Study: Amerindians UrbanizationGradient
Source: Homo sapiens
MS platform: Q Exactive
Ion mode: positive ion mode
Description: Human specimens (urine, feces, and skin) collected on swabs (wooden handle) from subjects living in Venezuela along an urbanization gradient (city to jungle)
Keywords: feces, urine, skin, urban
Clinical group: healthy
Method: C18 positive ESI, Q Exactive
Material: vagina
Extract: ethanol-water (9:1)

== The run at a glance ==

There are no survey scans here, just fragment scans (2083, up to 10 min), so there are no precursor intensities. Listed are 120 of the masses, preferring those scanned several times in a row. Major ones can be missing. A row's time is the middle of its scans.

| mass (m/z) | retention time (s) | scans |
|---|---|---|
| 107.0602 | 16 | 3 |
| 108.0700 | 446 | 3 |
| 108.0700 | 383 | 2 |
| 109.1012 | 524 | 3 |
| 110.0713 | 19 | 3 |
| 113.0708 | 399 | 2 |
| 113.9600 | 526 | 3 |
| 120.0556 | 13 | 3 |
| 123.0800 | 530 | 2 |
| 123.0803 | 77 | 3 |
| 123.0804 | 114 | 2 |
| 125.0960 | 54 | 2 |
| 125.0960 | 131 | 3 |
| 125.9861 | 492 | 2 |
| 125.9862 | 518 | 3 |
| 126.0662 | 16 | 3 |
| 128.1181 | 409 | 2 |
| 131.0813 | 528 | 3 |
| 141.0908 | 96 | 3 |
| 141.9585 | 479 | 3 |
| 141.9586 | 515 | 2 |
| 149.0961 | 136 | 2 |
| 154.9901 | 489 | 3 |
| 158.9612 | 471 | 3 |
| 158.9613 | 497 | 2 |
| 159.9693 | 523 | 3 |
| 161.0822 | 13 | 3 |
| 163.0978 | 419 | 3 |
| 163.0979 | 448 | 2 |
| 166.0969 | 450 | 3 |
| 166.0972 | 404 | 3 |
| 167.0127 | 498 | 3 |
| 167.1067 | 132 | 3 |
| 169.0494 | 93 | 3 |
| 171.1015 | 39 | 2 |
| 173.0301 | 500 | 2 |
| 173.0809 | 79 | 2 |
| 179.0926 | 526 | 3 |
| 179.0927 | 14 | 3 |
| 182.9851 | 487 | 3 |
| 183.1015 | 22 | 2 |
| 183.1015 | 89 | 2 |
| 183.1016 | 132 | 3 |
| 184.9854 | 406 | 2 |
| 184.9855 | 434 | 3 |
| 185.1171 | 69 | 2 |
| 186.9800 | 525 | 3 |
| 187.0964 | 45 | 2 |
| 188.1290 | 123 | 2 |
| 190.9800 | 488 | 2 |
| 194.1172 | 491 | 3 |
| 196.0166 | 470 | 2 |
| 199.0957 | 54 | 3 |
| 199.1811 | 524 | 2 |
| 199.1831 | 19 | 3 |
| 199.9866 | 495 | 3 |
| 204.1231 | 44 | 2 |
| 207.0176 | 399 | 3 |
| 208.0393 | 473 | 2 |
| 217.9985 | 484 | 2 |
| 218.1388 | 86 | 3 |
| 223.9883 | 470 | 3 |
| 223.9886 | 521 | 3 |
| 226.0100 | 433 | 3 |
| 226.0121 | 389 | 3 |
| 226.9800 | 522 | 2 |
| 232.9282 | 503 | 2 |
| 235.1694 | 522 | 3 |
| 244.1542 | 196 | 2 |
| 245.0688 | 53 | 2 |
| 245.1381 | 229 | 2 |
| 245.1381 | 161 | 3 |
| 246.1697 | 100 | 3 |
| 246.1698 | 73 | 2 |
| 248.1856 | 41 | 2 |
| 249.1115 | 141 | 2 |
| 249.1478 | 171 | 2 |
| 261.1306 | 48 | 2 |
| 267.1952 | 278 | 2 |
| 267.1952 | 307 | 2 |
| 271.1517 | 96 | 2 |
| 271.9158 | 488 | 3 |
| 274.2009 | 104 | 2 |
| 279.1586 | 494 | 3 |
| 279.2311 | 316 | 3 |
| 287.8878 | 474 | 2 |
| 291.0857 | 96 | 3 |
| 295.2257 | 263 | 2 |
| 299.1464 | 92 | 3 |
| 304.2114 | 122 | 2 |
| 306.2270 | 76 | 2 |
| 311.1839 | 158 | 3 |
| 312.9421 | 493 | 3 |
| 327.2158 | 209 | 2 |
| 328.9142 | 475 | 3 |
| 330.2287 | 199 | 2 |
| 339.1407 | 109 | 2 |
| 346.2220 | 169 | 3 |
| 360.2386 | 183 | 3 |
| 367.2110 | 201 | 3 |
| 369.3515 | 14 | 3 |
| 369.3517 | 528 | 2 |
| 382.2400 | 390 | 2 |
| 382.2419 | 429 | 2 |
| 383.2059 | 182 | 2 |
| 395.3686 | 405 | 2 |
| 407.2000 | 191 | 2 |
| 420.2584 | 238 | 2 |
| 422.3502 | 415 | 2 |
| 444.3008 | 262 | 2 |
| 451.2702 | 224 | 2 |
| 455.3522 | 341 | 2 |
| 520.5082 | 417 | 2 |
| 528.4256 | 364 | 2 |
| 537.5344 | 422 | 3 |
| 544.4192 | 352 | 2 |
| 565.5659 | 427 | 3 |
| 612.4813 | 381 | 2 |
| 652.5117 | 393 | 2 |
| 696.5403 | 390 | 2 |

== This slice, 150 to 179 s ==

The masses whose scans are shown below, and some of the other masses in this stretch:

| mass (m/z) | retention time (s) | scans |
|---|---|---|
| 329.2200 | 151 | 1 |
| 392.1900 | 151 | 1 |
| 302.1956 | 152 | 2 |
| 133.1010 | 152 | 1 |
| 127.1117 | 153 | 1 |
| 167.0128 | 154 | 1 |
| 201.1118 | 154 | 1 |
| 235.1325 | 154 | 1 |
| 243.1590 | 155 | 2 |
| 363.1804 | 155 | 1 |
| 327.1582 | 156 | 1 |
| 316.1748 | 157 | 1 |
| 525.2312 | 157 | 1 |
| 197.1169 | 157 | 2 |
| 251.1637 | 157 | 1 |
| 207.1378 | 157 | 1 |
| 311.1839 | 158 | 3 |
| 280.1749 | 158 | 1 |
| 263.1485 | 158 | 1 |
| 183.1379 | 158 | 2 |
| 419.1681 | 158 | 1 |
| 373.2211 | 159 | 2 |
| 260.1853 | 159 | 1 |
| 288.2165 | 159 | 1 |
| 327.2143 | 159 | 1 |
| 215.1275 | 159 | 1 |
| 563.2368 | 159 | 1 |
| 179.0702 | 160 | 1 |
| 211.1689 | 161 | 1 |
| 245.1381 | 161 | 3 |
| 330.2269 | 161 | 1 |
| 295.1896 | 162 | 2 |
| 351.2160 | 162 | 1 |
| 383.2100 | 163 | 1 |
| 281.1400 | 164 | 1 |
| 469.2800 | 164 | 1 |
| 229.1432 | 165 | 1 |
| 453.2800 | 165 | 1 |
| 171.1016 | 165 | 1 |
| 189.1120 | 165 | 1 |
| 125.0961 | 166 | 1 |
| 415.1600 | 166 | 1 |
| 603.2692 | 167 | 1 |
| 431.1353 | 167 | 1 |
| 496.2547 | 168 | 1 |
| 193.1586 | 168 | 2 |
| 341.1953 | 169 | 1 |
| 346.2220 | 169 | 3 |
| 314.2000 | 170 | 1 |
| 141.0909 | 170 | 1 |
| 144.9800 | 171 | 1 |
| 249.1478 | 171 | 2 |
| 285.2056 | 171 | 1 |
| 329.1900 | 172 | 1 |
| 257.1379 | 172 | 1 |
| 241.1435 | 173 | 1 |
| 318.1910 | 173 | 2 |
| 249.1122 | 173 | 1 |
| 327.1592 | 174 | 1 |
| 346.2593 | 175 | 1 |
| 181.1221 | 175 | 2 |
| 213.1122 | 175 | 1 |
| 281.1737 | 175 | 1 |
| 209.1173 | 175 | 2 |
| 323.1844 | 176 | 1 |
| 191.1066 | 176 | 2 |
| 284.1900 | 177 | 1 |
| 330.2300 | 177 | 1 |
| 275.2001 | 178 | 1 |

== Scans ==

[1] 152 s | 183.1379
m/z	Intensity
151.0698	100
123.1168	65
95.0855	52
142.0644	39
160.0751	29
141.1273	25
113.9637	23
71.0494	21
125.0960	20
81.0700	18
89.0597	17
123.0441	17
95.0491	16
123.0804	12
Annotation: Likely formula C11H18O2 ([M+H]+, ion C11H19O2+). Confidence 0.82.
Peak assignments:
  71.0494 C4H7O+ loss of C7H12O
  81.0700 C6H9+ loss of C5H10O2
  95.0491 C6H7O+ loss of C5H12O
  95.0855 C7H11+ loss of C4H8O2
  123.1168 C9H15+ loss of C2H4O2
  141.1273 C9H17O+ loss of C2H2O

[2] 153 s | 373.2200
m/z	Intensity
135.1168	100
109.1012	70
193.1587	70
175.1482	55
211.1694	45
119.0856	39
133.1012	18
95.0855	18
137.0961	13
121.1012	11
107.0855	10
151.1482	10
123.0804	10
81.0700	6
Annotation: Likely formula C19H32O7 ([M+H]+, ion C19H33O7+). Confidence 0.98. Class: Fatty Acyls.
Peak assignments:
  81.0700 C6H9+
  95.0855 C7H11+
  107.0855 C8H11+
  109.1012 C8H13+
  119.0856 C9H11+
  135.1168 C10H15+
  137.0961 C9H13O+
  151.1482 C11H19+
  175.1482 C13H19+ loss of C6H14O7
  193.1587 C13H21O+ loss of C6H12O6
  211.1694 C13H23O2+ loss of C6H10O5
Candidates for C19H32O7 [M+H]+, with the chance of each:
  CC1=CC(=O)CC(C)(C)C1CCC(C)OC1OC(CO)C(O)C(O)C1O 0.12
  something else 0.88

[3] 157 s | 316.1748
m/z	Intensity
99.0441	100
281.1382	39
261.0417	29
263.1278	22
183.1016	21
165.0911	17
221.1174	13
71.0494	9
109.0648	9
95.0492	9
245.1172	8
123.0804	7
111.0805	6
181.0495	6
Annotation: Likely formula C15H22O6 ([M+NH4]+, ion C15H26NO6+). Confidence 0.97.
Peak assignments:
  71.0494 C4H7O+
  95.0492 C6H7O+
  99.0441 C5H7O2+
  109.0648 C7H9O+
  111.0805 C7H11O+
  165.0911 C10H13O2+ loss of C5H13NO4
  183.1016 C10H15O3+ loss of C5H11NO3
  221.1174 C13H17O3+
  245.1172 C15H17O3+
  263.1278 C15H19O4+ loss of 2 H2O + NH3
  281.1382 C15H21O5+ loss of H2O + NH3

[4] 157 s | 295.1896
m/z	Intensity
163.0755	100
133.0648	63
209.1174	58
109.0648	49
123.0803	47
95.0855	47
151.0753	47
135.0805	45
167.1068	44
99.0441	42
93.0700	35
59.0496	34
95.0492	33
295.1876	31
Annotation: Likely formula C17H26O4 ([M+H]+, ion C17H27O4+). Confidence 0.95.
Peak assignments:
  59.0496 C3H7O+
  93.0700 C7H9+
  95.0492 C6H7O+
  95.0855 C7H11+
  99.0441 C5H7O2+ loss of C12H20O2
  109.0648 C7H9O+ loss of C10H18O3
  133.0648 C9H9O+ loss of C8H18O3
  151.0753 C9H11O2+ loss of C8H16O2
  163.0755 C10H11O2+ loss of C7H16O2
  167.1068 C10H15O2+ loss of C7H12O2
  209.1174 C12H17O3+ loss of C5H10O
  295.1876 C17H27O4+ precursor

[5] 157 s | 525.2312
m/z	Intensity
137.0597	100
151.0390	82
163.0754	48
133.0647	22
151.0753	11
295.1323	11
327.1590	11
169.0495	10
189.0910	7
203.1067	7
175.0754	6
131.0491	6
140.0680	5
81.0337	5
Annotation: Tentatively Secoisolariciresinol monoglucoside, COc1cc(CC(CO)C(COC2OC(CO)C(O)C(O)C2O)Cc2ccc(O)c(OC)c2)ccc1O or a related isomer (C26H36O11, [M+H]+). Confidence 0.50. Class: Lignan glycosides.
Peak assignments:
  81.0337 C5H5O+
  131.0491 C9H7O+
  133.0647 C9H9O+
  137.0597 C8H9O2+
  151.0390 C8H7O3+
  151.0753 C9H11O2+
  163.0754 C10H11O2+
  169.0495 C8H9O4+
  175.0754 C11H11O2+
  189.0910 C12H13O2+
  203.1067 C13H15O2+
  327.1590 C20H23O4+ loss of C6H14O7
Candidates for C26H36O11 [M+H]+, with the chance of each:
  Secoisolariciresinol monoglucoside, COc1cc(CC(CO)C(COC2OC(CO)C(O)C(O)C2O)Cc2ccc(O)c(OC)c2)ccc1O 0.27
  something else 0.73

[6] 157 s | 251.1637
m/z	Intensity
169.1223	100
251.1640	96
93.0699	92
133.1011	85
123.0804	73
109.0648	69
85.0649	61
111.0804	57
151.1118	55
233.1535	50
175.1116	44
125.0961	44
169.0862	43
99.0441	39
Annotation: Ion formula C15H23O3+; adduct and structure open. Confidence 1.00.
Peak assignments:
  85.0649 C5H9O+ loss of C10H14O2
  93.0699 C7H9+ loss of C8H14O3
  99.0441 C5H7O2+ loss of C10H16O
  109.0648 C7H9O+ loss of C8H14O2
  111.0804 C7H11O+ loss of C8H12O2
  151.1118 C10H15O+ loss of C5H8O2
  169.0862 C9H13O3+ loss of C6H10
  169.1223 C10H17O2+ loss of C5H6O
  175.1116 C12H15O+ loss of C3H8O2
  233.1535 C15H21O2+ loss of H2O
  251.1640 C15H23O3+ precursor

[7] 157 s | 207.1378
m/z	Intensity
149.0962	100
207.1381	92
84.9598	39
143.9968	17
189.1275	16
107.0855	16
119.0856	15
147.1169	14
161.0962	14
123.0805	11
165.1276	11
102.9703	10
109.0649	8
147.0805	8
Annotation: Ion formula C13H19O2+; adduct and structure open. Confidence 1.00.
Peak assignments:
  107.0855 C8H11+ loss of C5H8O2
  109.0649 C7H9O+ loss of C6H10O
  119.0856 C9H11+ loss of C4H8O2
  147.0805 C10H11O+ loss of C3H8O
  147.1169 C11H15+ loss of C2H4O2
  149.0962 C10H13O+ loss of C3H6O
  161.0962 C11H13O+ loss of C2H6O
  165.1276 C11H17O+ loss of C2H2O
  189.1275 C13H17O+ loss of H2O
  207.1381 C13H19O2+ precursor

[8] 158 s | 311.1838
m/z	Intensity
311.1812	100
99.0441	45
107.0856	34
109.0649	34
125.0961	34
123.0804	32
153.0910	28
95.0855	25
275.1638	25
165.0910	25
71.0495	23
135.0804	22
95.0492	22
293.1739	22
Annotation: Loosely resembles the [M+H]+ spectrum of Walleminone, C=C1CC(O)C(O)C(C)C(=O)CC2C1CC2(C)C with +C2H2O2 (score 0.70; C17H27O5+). Formula candidates: C17H27O5+ 0.88. If C17H27O5+: fragments: 293.1739 C17H25O4+, 275.1638 C17H23O3+, 165.0910 C10H13O2+, 153.0910 C9H13O2+, 109.0649 C7H9O+, 107.0856 C8H11+, 99.0441 C5H7O2+, 95.0855 C7H11+, 95.0492 C6H7O+, 71.0495 C4H7O+. Mass differences fit H2O to 293.1739, 2 H2O to 275.1638.

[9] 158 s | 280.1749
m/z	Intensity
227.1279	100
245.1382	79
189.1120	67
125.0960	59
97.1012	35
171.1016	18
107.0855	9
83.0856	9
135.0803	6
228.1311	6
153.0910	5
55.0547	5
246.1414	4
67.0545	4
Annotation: Likely formula C12H22O6 ([M+NH4]+, ion C12H26NO6+). Confidence 1.00.
Peak assignments:
  55.0547 C4H7+
  67.0545 C5H7+
  83.0856 C6H11+ loss of C6H15NO6
  97.1012 C7H13+ loss of C5H13NO6
  107.0855 C8H11+
  153.0910 C9H13O2+
  171.1016 C9H15O3+
  189.1120 C9H17O4+ loss of C3H9NO2
  227.1279 C12H19O4+ loss of 2 H2O + NH3
  245.1382 C12H21O5+ loss of H2O + NH3

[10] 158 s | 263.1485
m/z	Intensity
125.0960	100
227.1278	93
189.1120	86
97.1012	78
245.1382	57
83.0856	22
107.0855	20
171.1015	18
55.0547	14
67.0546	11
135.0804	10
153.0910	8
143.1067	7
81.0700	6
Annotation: Appears at about the same time as scan 9, and together they fit one molecule, C12H22O6, as [M+NH4]+ there and [M+H]+ here. [M+H]+ of C12H22O6. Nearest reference: MG 9:1;O2; the fit is partial. Only the carbons, unsaturation and extra oxygens of the chain are known. Belongs to monoacylglycerol.
Peak assignments:
  55.0547 C4H7+
  67.0546 C5H7+ loss of C7H16O6
  81.0700 C6H9+ loss of C6H14O6
  83.0856 C6H11+ loss of C6H12O6
  97.1012 C7H13+ loss of C5H10O6
  107.0855 C8H11+
  143.1067 C8H15O2+ loss of C4H8O4
  153.0910 C9H13O2+
  171.1015 C9H15O3+ loss of C3H8O3
  189.1120 C9H17O4+ loss of C3H6O2
  227.1278 C12H19O4+ loss of 2 H2O
  245.1382 C12H21O5+ loss of H2O

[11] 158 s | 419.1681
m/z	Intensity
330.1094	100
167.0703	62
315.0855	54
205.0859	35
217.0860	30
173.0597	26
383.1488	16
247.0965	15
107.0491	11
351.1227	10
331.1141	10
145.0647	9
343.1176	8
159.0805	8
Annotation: Level 3: C22H26O8 | [M+H]+ | syringaresinol or isomer | COc1cc(C2OCC3C(c4cc(OC)c(O)c(OC)c4)OCC23)cc(OC)c1O. Belongs to Lignans, neolignans and related compounds > Furanoid lignans.
Peak assignments:
  107.0491 C7H7O+
  145.0647 C10H9O+
  167.0703 C9H11O3+
  173.0597 C11H9O2+
  205.0859 C12H13O3+
  217.0860 C13H13O3+
  247.0965 C14H15O4+ loss of C8H12O4
  315.0855 C17H15O6+ loss of C5H12O2
  330.1094 C18H18O6+•
  343.1176 C19H19O6+ loss of C3H8O2
  351.1227 C21H19O5+

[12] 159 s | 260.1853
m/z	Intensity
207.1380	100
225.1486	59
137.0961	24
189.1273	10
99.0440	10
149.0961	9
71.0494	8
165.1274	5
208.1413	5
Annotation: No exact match. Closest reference: a known compound, CC(C)(O)C1CC=C(CCO)C(O)C1 ([M+NH4]+ 218.1751), shifted by +42.0106 (+C2H2O). 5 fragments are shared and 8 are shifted. That gives C13H22O4 ([M+NH4]+). Treat the relationship as a lead only.
Peak assignments:
  137.0961 C9H13O+
  149.0961 C10H13O+
  165.1274 C11H17O+
  189.1273 C13H17O+
  207.1380 C13H19O2+ loss of 2 H2O + NH3
  225.1486 C13H21O3+ loss of H2O + NH3

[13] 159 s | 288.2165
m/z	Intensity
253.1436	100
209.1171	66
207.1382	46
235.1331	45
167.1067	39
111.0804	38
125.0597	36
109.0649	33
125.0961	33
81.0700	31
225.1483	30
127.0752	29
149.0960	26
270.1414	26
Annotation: Tentative composition C15H30NO4+. A better scan would help confirm this. Confidence 0.76.
Peak assignments:
  81.0700 C6H9+
  109.0649 C7H9O+
  111.0804 C7H11O+ loss of C8H19NO3
  125.0597 C7H9O2+
  127.0752 C7H11O2+ loss of C8H19NO2
  149.0960 C10H13O+
  207.1382 C13H19O2+
  225.1483 C13H21O3+

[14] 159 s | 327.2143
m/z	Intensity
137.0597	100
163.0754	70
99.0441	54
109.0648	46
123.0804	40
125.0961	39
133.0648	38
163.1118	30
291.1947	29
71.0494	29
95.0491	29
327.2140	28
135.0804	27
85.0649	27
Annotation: Likely formula C18H30O5 ([M+H]+, ion C18H31O5+). Confidence 0.87.
Peak assignments:
  71.0494 C4H7O+
  85.0649 C5H9O+
  95.0491 C6H7O+
  99.0441 C5H7O2+
  109.0648 C7H9O+
  133.0648 C9H9O+
  137.0597 C8H9O2+ loss of C10H22O3
  163.0754 C10H11O2+
  163.1118 C11H15O+ loss of C7H16O4
  291.1947 C18H27O3+ loss of 2 H2O
  327.2140 C18H31O5+ precursor

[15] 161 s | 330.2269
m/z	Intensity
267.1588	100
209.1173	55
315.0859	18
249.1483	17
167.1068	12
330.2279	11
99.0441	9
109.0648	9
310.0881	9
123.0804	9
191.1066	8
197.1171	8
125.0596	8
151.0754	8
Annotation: Likely formula C17H28O5 ([M+NH4]+, ion C17H32NO5+). Confidence 0.84.
Peak assignments:
  99.0441 C5H7O2+
  109.0648 C7H9O+
  125.0596 C7H9O2+
  151.0754 C9H11O2+
  167.1068 C10H15O2+ loss of C7H17NO3
  197.1171 C11H17O3+ loss of C6H15NO2
  249.1483 C15H21O3+
  267.1588 C15H23O4+
  330.2279 C17H32NO5+ precursor
Candidates for C17H28O5 [M+NH4]+, with the chance of each:
  Arteether, CCOC1OC2OC3(C)CCC4C(C)CCC(C1C)C24OO3 0.22
  something else 0.78

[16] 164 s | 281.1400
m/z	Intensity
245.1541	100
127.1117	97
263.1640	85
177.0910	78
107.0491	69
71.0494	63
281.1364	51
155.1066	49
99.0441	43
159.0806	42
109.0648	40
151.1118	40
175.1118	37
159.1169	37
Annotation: Ion formula C15H21O5+; adduct and structure open. Confidence 1.00.
Peak assignments:
  71.0494 C4H7O+
  99.0441 C5H7O2+ loss of C10H14O3
  107.0491 C7H7O+ loss of C8H14O4
  109.0648 C7H9O+ loss of C8H12O4
  127.1117 C8H15O+ loss of C7H6O4
  151.1118 C10H15O+ loss of C5H6O4
  155.1066 C9H15O2+ loss of C6H6O3
  159.0806 C11H11O+ loss of C4H10O4
  159.1169 C12H15+ loss of C3H6O5
  175.1118 C12H15O+ loss of C3H6O4
  177.0910 C11H13O2+ loss of C4H8O3
  281.1364 C15H21O5+ precursor

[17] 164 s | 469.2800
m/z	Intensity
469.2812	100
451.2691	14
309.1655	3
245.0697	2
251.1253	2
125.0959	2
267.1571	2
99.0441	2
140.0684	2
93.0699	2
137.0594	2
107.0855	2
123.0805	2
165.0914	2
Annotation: Formula candidates: C26H37N4O4+ 0.50. Top candidate: [M+H]+ of C26H36N4O4. If C26H37N4O4+: assigned ions: 451.2691 C26H35N4O3+, 309.1655 C24H21+, 245.0697 C16H9N2O+, 165.0914 C10H13O2+, 137.0594 C8H9O2+, 107.0855 C8H11+, 99.0441 C5H7O2+, 93.0699 C7H9+. Mass differences fit H2O to 451.2691.

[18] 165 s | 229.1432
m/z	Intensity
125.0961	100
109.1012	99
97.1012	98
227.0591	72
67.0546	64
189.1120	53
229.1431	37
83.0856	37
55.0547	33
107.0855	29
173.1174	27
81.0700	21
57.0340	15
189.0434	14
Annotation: Likely formula C12H20O4 ([M+H]+, ion C12H21O4+). Confidence 0.89.
Peak assignments:
  55.0547 C4H7+ loss of C8H14O4
  57.0340 C3H5O+ loss of C9H16O3
  67.0546 C5H7+ loss of C7H14O4
  81.0700 C6H9+ loss of C6H12O4
  83.0856 C6H11+ loss of C6H10O4
  97.1012 C7H13+ loss of C5H8O4
  107.0855 C8H11+ loss of C4H10O4
  109.1012 C8H13+ loss of C4H8O4
  173.1174 C9H17O3+ loss of C3H4O
  189.1120 C9H17O4+ loss of C3H4
  229.1431 C12H21O4+ precursor
Candidates for C12H20O4 [M+H]+, with the chance of each:
  1,5-dioxacyclotetradecane-6,14-dione, O=C1CCCCCCCC(=O)OCCCO1 0.20
  2-methyl-1,4-dioxacyclotridecane-5,13-dione, CC1COC(=O)CCCCCCCC(=O)O1 0.12
  something else 0.68

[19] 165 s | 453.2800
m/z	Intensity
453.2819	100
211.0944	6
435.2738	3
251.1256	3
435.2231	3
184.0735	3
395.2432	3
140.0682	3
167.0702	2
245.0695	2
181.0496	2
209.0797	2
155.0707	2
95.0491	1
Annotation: Fragments with one fitting formula: 155.0707 C8H11O3+.

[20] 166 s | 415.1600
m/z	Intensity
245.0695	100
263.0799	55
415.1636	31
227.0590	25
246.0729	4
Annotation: Formula candidates: C20H23N4O6+ 0.34.

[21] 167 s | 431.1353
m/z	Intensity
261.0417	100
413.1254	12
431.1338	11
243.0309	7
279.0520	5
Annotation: Formula candidates: C23H19N4O5+ 0.25. Mass differences fit H2O to 413.1254.

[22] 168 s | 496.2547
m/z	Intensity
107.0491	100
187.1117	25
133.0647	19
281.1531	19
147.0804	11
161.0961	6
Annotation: Tentatively OCC1OC(OC(CCc2ccc(O)cc2)CC(O)CCc2ccc(O)cc2)C(O)C(O)C1O or a related isomer (C25H34O9, [M+NH4]+). Confidence 0.52.
Peak assignments:
  107.0491 C7H7O+
  133.0647 C9H9O+
  147.0804 C10H11O+
  161.0961 C11H13O+
  187.1117 C13H15O+

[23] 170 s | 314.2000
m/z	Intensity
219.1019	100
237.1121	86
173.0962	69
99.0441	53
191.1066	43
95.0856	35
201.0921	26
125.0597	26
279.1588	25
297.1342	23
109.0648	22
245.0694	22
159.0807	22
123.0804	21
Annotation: Fragments with one fitting formula: 95.0856 C7H11+.

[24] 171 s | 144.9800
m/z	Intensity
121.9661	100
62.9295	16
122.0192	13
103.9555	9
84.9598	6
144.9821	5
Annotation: Reads as inorganic or metal-containing ion. Confidence 0.80.

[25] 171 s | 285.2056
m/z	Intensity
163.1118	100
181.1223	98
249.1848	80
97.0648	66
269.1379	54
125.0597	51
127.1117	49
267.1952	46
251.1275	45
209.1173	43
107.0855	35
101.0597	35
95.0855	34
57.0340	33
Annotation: Ion formula C16H29O4+; adduct and structure open. Confidence 0.93.
Peak assignments:
  57.0340 C3H5O+
  95.0855 C7H11+ loss of C9H18O4
  97.0648 C6H9O+ loss of C10H20O3
  101.0597 C5H9O2+ loss of C11H20O2
  107.0855 C8H11+ loss of C8H18O4
  125.0597 C7H9O2+ loss of C9H20O2
  127.1117 C8H15O+ loss of C8H14O3
  181.1223 C11H17O2+ loss of C5H12O2
  249.1848 C16H25O2+ loss of 2 H2O
  267.1952 C16H27O3+ loss of H2O

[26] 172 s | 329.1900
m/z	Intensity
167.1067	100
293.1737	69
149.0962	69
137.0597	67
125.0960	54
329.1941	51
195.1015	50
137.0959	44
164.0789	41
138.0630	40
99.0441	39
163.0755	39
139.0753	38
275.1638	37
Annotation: Not annotated.

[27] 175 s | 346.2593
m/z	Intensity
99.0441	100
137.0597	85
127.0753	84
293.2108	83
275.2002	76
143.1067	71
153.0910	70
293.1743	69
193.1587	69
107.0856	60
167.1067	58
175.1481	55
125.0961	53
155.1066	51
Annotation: Likely formula C18H32O5 ([M+NH4]+, ion C18H36NO5+). Confidence 0.88.
Peak assignments:
  99.0441 C5H7O2+
  107.0856 C8H11+
  127.0753 C7H11O2+
  137.0597 C8H9O2+
  143.1067 C8H15O2+
  153.0910 C9H13O2+
  155.1066 C9H15O2+ loss of C9H21NO3
  167.1067 C10H15O2+
  175.1481 C13H19+
  275.2002 C18H27O2+
  293.2108 C18H29O3+ loss of 2 H2O + NH3

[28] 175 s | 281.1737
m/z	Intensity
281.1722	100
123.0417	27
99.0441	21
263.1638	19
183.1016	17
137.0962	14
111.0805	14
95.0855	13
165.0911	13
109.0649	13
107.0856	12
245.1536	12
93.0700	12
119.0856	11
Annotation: Mass differences fit H2O to 263.1638, 2 H2O to 245.1536. Fragments with one fitting formula: 119.0856 C9H11+, 107.0856 C8H11+, 95.0855 C7H11+, 93.0700 C7H9+.

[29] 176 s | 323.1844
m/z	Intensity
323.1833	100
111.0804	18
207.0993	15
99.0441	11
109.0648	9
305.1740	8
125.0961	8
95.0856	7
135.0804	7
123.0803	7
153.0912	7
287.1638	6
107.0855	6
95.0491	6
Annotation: Ion formula C18H27O5+; adduct and structure open. A better scan would help confirm this. Confidence 0.95.
Peak assignments:
  95.0491 C6H7O+
  95.0856 C7H11+
  99.0441 C5H7O2+
  107.0855 C8H11+
  109.0648 C7H9O+
  111.0804 C7H11O+
  153.0912 C9H13O2+ loss of C9H14O3
  287.1638 C18H23O3+ loss of 2 H2O
  305.1740 C18H25O4+ loss of H2O
  323.1833 C18H27O5+ precursor

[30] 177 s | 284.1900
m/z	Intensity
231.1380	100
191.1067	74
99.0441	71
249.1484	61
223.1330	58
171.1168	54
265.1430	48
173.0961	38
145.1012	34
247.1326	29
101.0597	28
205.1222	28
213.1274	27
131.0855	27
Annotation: Not annotated.

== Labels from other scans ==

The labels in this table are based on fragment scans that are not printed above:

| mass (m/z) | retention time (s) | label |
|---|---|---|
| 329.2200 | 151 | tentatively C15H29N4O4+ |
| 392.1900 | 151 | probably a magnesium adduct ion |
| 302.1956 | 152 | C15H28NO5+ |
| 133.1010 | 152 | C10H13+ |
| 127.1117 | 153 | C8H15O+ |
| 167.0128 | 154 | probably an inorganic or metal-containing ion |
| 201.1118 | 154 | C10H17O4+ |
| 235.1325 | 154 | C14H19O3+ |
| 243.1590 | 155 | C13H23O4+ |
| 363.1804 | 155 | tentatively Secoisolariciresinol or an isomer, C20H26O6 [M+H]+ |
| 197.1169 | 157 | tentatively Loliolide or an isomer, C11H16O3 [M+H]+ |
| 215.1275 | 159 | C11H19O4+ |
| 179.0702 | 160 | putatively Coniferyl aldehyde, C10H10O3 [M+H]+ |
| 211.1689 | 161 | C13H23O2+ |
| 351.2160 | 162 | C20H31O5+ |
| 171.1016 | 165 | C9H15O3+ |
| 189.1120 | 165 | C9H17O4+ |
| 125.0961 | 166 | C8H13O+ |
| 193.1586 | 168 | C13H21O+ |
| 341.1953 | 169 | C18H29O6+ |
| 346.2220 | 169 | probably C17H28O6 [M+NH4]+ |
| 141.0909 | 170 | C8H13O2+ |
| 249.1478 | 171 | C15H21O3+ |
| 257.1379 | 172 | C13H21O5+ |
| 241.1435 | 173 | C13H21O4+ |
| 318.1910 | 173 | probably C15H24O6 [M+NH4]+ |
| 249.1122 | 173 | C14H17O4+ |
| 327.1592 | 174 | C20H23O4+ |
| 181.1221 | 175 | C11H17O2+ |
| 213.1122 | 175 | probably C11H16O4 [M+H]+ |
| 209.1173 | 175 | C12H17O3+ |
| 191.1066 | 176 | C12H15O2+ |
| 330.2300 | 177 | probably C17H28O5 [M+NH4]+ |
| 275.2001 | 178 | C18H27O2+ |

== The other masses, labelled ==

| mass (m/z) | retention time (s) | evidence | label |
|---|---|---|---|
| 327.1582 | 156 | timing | probably [M+H-2H2O]+ of the molecule that gives 363.1804 (tentatively Secoisolariciresinol or an isomer) |
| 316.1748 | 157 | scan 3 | probably C15H22O6 [M+NH4]+ |
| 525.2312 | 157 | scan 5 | tentatively Secoisolariciresinol monoglucoside or an isomer, C26H36O11 [M+H]+ |
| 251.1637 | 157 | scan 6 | C15H23O3+ |
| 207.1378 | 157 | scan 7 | C13H19O2+ |
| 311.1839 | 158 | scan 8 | unlabelled |
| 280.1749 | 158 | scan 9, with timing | probably [M+NH4]+ of the molecule that gives 263.1485 (tentatively MG 9:1;O2 or an isomer) |
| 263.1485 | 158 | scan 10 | tentatively MG 9:1;O2 or an isomer, C12H22O6 [M+H]+ |
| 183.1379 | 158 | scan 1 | probably C11H18O2 [M+H]+ |
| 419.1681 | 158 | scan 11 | tentatively syringaresinol or an isomer, C22H26O8 [M+H]+ |
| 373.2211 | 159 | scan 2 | probably C19H32O7 [M+H]+ |
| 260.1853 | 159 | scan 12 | probably C13H22O4 [M+NH4]+ |
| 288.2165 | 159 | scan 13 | tentatively C15H30NO4+ |
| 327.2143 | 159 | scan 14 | probably C18H30O5 [M+H]+ |
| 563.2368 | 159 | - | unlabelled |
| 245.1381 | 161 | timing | probably [M+H-H2O]+ of the molecule that gives 263.1485 (tentatively MG 9:1;O2 or an isomer) |
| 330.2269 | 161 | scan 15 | probably C17H28O5 [M+NH4]+ |
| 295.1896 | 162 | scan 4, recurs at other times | probably C17H26O4 [M+H]+ (perhaps background, or a peak's tail) |
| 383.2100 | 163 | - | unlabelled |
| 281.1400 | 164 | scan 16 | C15H21O5+ |
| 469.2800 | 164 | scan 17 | unlabelled |
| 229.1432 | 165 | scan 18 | probably C12H20O4 [M+H]+ |
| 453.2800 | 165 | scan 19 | unlabelled |
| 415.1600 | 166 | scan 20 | unlabelled |
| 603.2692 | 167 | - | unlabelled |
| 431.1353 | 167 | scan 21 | unlabelled |
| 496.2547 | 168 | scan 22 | tentatively OCC1OC(OC(CCc2ccc(O)cc2)CC(O)CCc2ccc(O)cc2)C(O)C(O)C1O or an isomer, C25H34O9 [M+NH4]+ |
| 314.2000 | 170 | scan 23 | unlabelled |
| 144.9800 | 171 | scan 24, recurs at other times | probably an inorganic or metal-containing ion (perhaps background, or a peak's tail) |
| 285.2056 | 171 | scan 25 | C16H29O4+ |
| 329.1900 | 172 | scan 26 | unlabelled |
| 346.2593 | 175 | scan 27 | probably C18H32O5 [M+NH4]+ |
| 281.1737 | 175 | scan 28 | unlabelled |
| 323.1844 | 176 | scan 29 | probably C18H27O5+ |
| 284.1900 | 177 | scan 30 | unlabelled |

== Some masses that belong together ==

- At 155 s, 2 masses probably come from one molecule, tentatively Secoisolariciresinol or an isomer (C20H26O6): 363.1804 [M+H]+ and 327.1582 [M+H-2H2O]+.
- At 158 s, 3 masses probably come from one molecule, tentatively MG 9:1;O2 or an isomer (C12H22O6): 263.1485 [M+H]+, 280.1749 [M+NH4]+ and 245.1381 [M+H-H2O]+.